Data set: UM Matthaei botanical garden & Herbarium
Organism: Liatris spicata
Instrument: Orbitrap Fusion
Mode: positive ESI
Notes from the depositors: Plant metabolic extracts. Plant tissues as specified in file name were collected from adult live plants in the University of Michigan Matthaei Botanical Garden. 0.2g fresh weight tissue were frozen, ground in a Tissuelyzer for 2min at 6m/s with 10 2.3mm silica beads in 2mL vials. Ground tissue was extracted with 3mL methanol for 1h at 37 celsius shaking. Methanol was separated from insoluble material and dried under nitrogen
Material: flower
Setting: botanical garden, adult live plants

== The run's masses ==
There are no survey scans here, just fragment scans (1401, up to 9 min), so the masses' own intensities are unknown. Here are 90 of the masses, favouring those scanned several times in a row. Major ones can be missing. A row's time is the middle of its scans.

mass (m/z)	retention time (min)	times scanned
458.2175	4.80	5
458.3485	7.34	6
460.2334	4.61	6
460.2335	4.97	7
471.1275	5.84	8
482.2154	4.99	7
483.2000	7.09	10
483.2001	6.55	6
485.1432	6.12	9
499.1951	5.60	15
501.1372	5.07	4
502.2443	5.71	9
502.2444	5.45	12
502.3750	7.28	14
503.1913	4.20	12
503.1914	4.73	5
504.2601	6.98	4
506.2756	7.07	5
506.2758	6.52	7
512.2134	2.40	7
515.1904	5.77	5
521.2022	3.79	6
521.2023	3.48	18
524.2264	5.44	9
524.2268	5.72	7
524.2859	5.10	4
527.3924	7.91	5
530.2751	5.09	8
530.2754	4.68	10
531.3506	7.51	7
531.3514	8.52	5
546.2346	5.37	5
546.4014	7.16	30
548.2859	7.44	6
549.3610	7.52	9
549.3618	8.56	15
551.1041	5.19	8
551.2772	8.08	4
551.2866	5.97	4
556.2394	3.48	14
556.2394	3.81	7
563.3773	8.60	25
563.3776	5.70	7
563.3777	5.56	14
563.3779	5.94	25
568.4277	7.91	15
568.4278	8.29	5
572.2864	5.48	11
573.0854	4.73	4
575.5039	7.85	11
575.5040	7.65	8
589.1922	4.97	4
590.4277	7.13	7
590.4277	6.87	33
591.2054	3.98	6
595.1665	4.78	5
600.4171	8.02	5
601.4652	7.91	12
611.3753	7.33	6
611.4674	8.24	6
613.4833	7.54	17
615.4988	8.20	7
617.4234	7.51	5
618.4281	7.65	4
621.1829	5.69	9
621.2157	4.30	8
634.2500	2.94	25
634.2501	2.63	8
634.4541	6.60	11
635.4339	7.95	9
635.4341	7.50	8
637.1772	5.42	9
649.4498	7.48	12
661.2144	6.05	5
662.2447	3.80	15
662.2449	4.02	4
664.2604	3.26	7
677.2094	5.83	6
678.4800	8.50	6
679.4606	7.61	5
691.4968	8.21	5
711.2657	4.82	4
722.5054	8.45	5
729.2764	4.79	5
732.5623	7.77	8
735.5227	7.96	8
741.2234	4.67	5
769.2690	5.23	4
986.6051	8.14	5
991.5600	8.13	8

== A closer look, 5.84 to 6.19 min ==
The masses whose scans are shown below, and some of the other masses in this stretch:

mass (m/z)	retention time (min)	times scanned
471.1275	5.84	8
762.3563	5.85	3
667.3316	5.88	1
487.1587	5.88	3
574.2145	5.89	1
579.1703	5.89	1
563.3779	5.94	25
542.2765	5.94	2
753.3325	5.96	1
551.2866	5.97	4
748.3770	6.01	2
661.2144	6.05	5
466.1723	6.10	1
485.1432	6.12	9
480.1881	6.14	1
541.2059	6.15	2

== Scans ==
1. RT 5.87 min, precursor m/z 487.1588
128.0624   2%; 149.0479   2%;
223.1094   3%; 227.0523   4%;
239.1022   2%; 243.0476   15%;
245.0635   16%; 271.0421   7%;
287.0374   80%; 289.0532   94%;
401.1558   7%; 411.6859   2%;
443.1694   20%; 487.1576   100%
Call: Ion C23H28NaO10+, likely [M+Na]+ of C23H28O10; structure open. Confidence 0.98. Likely class: Fatty Acyls.
Peak assignments:
- 243.0476 = C8H12NaO7+
- 245.0635 = C8H14NaO7+
- 271.0421 = C9H12NaO8+
- 287.0374 = C9H12NaO9+
- 289.0532 = C9H14NaO9+
- 401.1558 = C20H26NaO7+ (loss of C3H2O3)
- 443.1694 = C22H28NaO8+ (loss of CO2)
- 487.1576 = C23H28NaO10+ precursor

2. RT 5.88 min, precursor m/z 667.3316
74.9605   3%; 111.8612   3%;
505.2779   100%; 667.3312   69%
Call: Ion C32H52NaO13+, likely [M+Na]+ of C32H52O13; structure open. A better scan would help confirm this. Confidence 0.81.
Peak assignments:
- 505.2779 = C26H42NaO8+
- 667.3312 = C32H52NaO13+ precursor

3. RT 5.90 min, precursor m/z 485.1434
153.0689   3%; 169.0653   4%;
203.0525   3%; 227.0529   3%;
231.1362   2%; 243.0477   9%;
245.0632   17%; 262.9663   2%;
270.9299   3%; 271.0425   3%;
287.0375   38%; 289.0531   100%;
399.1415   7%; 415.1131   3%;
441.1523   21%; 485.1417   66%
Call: Ion C23H26NaO10+, likely [M+Na]+ of C23H26O10; structure open. Confidence 0.99.
Chance of each structure for C23H26O10 [M+Na]+:
- CC#CC#CC#CC=CC=CC(CCO)OC1OC(COC(=O)CC(=O)O)C(O)C(O)C1O (in silico), p=13%
- not listed, p=87%
Peak assignments:
- 243.0477 = C8H12NaO7+
- 245.0632 = C8H14NaO7+
- 287.0375 = C9H12NaO9+
- 289.0531 = C9H14NaO9+
- 399.1415 = C20H24NaO7+ (loss of C3H2O3)
- 441.1523 = C22H26NaO8+ (loss of CO2)
- 485.1417 = C23H26NaO10+ precursor

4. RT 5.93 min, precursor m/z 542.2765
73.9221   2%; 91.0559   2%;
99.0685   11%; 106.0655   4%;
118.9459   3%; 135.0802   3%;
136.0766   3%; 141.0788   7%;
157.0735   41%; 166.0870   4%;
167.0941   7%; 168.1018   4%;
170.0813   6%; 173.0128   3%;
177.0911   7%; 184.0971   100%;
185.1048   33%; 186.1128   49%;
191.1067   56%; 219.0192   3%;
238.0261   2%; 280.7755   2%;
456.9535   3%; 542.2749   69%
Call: Formula candidates: C30H40NO8+ 0.27.

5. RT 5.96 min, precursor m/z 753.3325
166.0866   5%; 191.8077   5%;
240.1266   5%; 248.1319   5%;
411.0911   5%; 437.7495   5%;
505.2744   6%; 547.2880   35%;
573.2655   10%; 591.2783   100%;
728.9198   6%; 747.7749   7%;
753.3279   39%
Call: Ion formula probably C35H54NaO16+. A better scan would help confirm this. Confidence 0.72.
Peak assignments:
- 573.2655 = C29H42NaO10+
- 591.2783 = C29H44NaO11+
- 753.3279 = C35H54NaO16+ precursor

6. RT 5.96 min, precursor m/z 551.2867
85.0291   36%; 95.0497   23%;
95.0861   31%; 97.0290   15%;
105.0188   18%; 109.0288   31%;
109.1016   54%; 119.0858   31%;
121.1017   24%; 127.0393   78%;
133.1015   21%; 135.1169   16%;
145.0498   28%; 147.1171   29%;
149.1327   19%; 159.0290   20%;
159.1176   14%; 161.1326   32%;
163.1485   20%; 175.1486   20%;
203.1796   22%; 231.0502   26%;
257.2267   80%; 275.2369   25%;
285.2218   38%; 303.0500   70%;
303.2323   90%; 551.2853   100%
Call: Ion formula C29H43O10+; adduct and structure open. Confidence 0.93.
Chance of each structure for C29H42O10 [M+H]+:
- C=C1CC23CCC4C(C)(C(=O)OC5OC(COC(=O)CC(=O)O)C(O)C(O)C5O)CCCC4(C)C2CCC1C3, p=17%
- not listed, p=83%
Peak assignments:
- 85.0291 = C4H5O2+
- 95.0497 = C6H7O+
- 95.0861 = C7H11+
- 97.0290 = C5H5O2+
- 105.0188 = C3H5O4+
- 109.0288 = C6H5O2+
- 109.1016 = C8H13+
- 119.0858 = C9H11+
- 121.1017 = C9H13+
- 127.0393 = C6H7O3+
- 133.1015 = C10H13+
- 135.1169 = C10H15+
- 145.0498 = C6H9O4+
- 147.1171 = C11H15+
- 149.1327 = C11H17+
- 159.0290 = C6H7O5+
- 159.1176 = C12H15+
- 161.1326 = C12H17+
- 163.1485 = C12H19+
- 175.1486 = C13H19+
- 203.1796 = C15H23+
- 231.0502 = C9H11O7+
- 257.2267 = C19H29+
- 275.2369 = C19H31O+
- 285.2218 = C20H29O+
- 303.0500 = C15H11O7+
- 303.2323 = C20H31O2+
- 551.2853 = C29H43O10+ precursor

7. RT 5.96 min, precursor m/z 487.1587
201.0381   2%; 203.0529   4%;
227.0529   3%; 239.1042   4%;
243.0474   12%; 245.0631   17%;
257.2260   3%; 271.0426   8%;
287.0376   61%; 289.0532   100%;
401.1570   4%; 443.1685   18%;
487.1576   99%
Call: Ion C23H28NaO10+, likely [M+Na]+ of C23H28O10; structure open. Confidence 0.98. Likely class: Fatty Acyls.
Peak assignments:
- 243.0474 = C8H12NaO7+
- 245.0631 = C8H14NaO7+
- 271.0426 = C9H12NaO8+
- 287.0376 = C9H12NaO9+
- 289.0532 = C9H14NaO9+
- 443.1685 = C22H28NaO8+ (loss of CO2)
- 487.1576 = C23H28NaO10+ precursor

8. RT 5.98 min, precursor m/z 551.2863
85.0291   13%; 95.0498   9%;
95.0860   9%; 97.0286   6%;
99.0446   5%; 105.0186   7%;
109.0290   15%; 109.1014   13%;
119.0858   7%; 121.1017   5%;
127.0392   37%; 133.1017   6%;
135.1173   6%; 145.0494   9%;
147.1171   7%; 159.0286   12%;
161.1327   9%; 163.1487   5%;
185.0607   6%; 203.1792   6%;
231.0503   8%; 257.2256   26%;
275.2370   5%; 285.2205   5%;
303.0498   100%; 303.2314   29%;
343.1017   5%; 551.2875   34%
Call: Ion formula C29H43O10+; adduct and structure open. Confidence 0.93.
Chance of each structure for C29H42O10 [M+H]+:
- C=C1CC23CCC4C(C)(C(=O)OC5OC(COC(=O)CC(=O)O)C(O)C(O)C5O)CCCC4(C)C2CCC1C3, p=16%
- not listed, p=84%
Peak assignments:
- 85.0291 = C4H5O2+
- 95.0498 = C6H7O+
- 95.0860 = C7H11+
- 97.0286 = C5H5O2+
- 99.0446 = C5H7O2+
- 105.0186 = C3H5O4+
- 109.0290 = C6H5O2+
- 109.1014 = C8H13+
- 119.0858 = C9H11+
- 121.1017 = C9H13+
- 127.0392 = C6H7O3+
- 133.1017 = C10H13+
- 135.1173 = C10H15+
- 145.0494 = C6H9O4+
- 147.1171 = C11H15+
- 159.0286 = C6H7O5+
- 161.1327 = C12H17+
- 163.1487 = C12H19+
- 185.0607 = C12H9O2+
- 203.1792 = C15H23+
- 231.0503 = C9H11O7+
- 257.2256 = C19H29+
- 275.2370 = C19H31O+
- 285.2205 = C20H29O+
- 303.0498 = C15H11O7+
- 303.2314 = C20H31O2+
- 343.1017 = C15H19O9+
- 551.2875 = C29H43O10+ precursor

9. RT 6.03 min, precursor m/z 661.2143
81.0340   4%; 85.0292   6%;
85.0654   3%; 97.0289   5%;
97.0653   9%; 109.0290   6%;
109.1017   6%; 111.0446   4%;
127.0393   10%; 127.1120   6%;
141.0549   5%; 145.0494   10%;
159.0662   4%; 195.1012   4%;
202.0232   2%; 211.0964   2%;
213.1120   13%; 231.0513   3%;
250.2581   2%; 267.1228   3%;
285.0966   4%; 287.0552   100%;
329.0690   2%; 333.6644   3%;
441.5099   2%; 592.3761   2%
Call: Ion formula C32H37O15+; adduct and structure open. Confidence 0.93. Likely class: Flavonoids.
Peak assignments:
- 85.0292 = C4H5O2+
- 97.0289 = C5H5O2+
- 97.0653 = C6H9O+
- 109.0290 = C6H5O2+
- 109.1017 = C8H13+
- 111.0446 = C6H7O2+
- 127.0393 = C6H7O3+
- 127.1120 = C8H15O+
- 141.0549 = C7H9O3+
- 145.0494 = C6H9O4+
- 159.0662 = C7H11O4+
- 195.1012 = C11H15O3+
- 213.1120 = C11H17O4+
- 287.0552 = C15H11O6+

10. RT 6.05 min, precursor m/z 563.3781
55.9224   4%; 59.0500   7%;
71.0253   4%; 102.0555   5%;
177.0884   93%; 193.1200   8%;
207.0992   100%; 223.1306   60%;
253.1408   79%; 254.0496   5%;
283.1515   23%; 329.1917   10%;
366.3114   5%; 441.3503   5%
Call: Small ions: 102.0555 C4H8NO2+, 59.0500 C3H7O+.

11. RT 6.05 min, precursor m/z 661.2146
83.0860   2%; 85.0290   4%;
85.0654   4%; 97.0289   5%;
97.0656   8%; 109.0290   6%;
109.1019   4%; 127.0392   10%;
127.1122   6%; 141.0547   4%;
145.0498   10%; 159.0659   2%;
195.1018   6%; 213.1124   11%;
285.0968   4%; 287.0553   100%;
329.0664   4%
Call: Ion formula C32H37O15+; adduct and structure open. Confidence 0.93. Likely class: Flavonoids.
Peak assignments:
- 85.0290 = C4H5O2+
- 97.0289 = C5H5O2+
- 97.0656 = C6H9O+
- 109.0290 = C6H5O2+
- 127.0392 = C6H7O3+
- 127.1122 = C8H15O+
- 141.0547 = C7H9O3+
- 145.0498 = C6H9O4+
- 195.1018 = C11H15O3+
- 213.1124 = C11H17O4+
- 287.0553 = C15H11O6+

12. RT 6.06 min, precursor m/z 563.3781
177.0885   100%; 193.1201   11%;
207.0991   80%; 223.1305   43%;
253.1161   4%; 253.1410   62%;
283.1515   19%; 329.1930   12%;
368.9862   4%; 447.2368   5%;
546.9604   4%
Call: Formula candidates: C27H56NaO10+ 0.12.

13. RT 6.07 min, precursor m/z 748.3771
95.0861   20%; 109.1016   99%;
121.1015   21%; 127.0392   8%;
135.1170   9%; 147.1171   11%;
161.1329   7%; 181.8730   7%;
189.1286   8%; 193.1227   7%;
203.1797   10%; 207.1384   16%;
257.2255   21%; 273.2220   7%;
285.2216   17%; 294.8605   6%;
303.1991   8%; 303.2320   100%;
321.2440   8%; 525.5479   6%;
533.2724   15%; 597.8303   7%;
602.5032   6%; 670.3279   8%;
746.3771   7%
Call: Ion C35H58NO16+, likely [M+NH4]+ of C35H54O16; structure open. A better scan would help confirm this. Confidence 0.77.
Peak assignments:
- 95.0861 = C7H11+
- 109.1016 = C8H13+
- 121.1015 = C9H13+
- 127.0392 = C6H7O3+
- 135.1170 = C10H15+
- 147.1171 = C11H15+
- 161.1329 = C12H17+
- 189.1286 = C13H17O+
- 193.1227 = C12H17O2+
- 203.1797 = C15H23+
- 207.1384 = C13H19O2+
- 257.2255 = C19H29+
- 273.2220 = C19H29O+
- 285.2216 = C20H29O+
- 303.2320 = C20H31O2+
- 321.2440 = C20H33O3+
- 670.3279 = C29H52NO16+ (loss of C6H6)

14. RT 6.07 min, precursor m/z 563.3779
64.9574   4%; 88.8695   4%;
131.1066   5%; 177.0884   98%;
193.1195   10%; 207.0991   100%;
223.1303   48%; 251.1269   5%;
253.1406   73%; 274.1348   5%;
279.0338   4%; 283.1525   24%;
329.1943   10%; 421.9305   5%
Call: Formula candidates: C27H56NaO10+ 0.21.

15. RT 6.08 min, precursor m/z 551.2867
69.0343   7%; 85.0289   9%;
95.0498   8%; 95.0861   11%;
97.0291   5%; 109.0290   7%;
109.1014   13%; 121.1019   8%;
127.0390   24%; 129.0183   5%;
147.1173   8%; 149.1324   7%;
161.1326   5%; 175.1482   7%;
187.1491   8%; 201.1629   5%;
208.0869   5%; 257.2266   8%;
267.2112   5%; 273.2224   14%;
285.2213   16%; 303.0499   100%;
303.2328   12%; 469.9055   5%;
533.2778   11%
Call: Ion formula probably C29H43O10+. Confidence 0.59.
Peak assignments:
- 69.0343 = C4H5O+
- 85.0289 = C4H5O2+
- 95.0498 = C6H7O+
- 95.0861 = C7H11+
- 97.0291 = C5H5O2+
- 109.0290 = C6H5O2+
- 109.1014 = C8H13+
- 121.1019 = C9H13+
- 127.0390 = C6H7O3+
- 129.0183 = C5H5O4+
- 147.1173 = C11H15+
- 149.1324 = C11H17+
- 161.1326 = C12H17+
- 175.1482 = C13H19+
- 187.1491 = C14H19+
- 257.2266 = C19H29+
- 267.2112 = C20H27+
- 273.2224 = C19H29O+
- 285.2213 = C20H29O+
- 303.0499 = C15H11O7+
- 303.2328 = C20H31O2+
- 533.2778 = C29H41O9+ (loss of H2O)

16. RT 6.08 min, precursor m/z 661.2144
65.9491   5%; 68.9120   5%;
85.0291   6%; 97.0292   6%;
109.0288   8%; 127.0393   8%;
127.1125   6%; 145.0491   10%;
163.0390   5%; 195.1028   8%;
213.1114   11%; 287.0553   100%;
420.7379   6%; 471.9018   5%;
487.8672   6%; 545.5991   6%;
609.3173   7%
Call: Ion C32H37O15+, likely [M+H]+ of C32H36O15; structure open. Confidence 0.83. Likely class: Flavonoids.
Peak assignments:
- 85.0291 = C4H5O2+
- 97.0292 = C5H5O2+
- 109.0288 = C6H5O2+
- 127.0393 = C6H7O3+
- 127.1125 = C8H15O+
- 145.0491 = C6H9O4+
- 163.0390 = C9H7O3+
- 213.1114 = C11H17O4+
- 287.0553 = C15H11O6+

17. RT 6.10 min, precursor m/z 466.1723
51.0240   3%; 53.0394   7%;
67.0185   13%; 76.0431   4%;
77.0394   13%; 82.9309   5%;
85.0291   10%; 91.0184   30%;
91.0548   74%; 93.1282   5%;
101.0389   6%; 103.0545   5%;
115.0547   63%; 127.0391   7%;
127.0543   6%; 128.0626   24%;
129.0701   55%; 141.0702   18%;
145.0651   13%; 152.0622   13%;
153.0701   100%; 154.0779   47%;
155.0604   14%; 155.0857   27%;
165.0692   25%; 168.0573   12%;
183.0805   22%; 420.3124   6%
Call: Formula candidates: C22H28NO10+ 0.32. Small ions: 155.0857 C12H11+, 141.0702 C11H9+, 129.0701 C10H9+, 127.0543 C10H7+, 127.0391 C6H7O3+, 115.0547 C9H7+, 103.0545 C8H7+, 101.0389 C8H5+, 91.0548 C7H7+, 85.0291 C4H5O2+, 77.0394 C6H5+, 67.0185 C4H3O+, 53.0394 C4H5+. Commonly read as 91.0548 (benzyl or tropylium), though other structures fit.

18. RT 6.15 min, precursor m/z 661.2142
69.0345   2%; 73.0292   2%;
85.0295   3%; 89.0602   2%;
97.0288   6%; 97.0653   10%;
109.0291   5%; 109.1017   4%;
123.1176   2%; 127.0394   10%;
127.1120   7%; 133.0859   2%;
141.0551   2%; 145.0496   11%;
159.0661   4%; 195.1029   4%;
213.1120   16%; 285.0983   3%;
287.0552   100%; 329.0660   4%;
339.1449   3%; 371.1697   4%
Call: Ion C32H37O15+, likely [M+H]+ of C32H36O15; structure open. Confidence 0.85. Likely class: Flavonoids.
Peak assignments:
- 97.0288 = C5H5O2+
- 97.0653 = C6H9O+
- 109.0291 = C6H5O2+
- 127.0394 = C6H7O3+
- 127.1120 = C8H15O+
- 145.0496 = C6H9O4+
- 213.1120 = C11H17O4+
- 287.0552 = C15H11O6+
- 329.0660 = C17H13O7+

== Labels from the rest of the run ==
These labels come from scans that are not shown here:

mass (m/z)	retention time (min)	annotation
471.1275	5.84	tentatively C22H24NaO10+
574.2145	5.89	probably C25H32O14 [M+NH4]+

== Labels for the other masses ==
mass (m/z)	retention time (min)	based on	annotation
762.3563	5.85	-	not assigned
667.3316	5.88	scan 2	probably C32H52O13 [M+Na]+
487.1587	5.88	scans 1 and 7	probably C23H28O10 [M+Na]+
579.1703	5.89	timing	probably [M+Na]+ of the molecule that gives 574.2145 (C25H32O14)
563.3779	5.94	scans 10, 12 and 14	not assigned
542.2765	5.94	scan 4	not assigned
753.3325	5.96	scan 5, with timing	probably [M+Na]+ of the molecule that gives 748.3770 (C35H54O16)
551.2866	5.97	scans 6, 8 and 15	C29H43O10+
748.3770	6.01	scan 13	probably C35H54O16 [M+NH4]+
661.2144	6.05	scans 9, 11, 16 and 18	probably C32H36O15 [M+H]+
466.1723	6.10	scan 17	not assigned
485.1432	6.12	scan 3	probably C23H26O10 [M+Na]+
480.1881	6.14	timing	probably [M+NH4]+ of the molecule that gives 485.1432 (C23H26O10)
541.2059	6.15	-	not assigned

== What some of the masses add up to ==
- At 5.89 min, 2 masses probably come from one molecule, C25H32O14: 574.2145 [M+NH4]+ and 579.1703 [M+Na]+.
- At 6.01 min, 2 masses probably come from one molecule, C35H54O16: 748.3770 [M+NH4]+ and 753.3325 [M+Na]+.
- At 6.12 min, 2 masses probably come from one molecule, C23H26O10: 485.1432 [M+Na]+ and 480.1881 [M+NH4]+.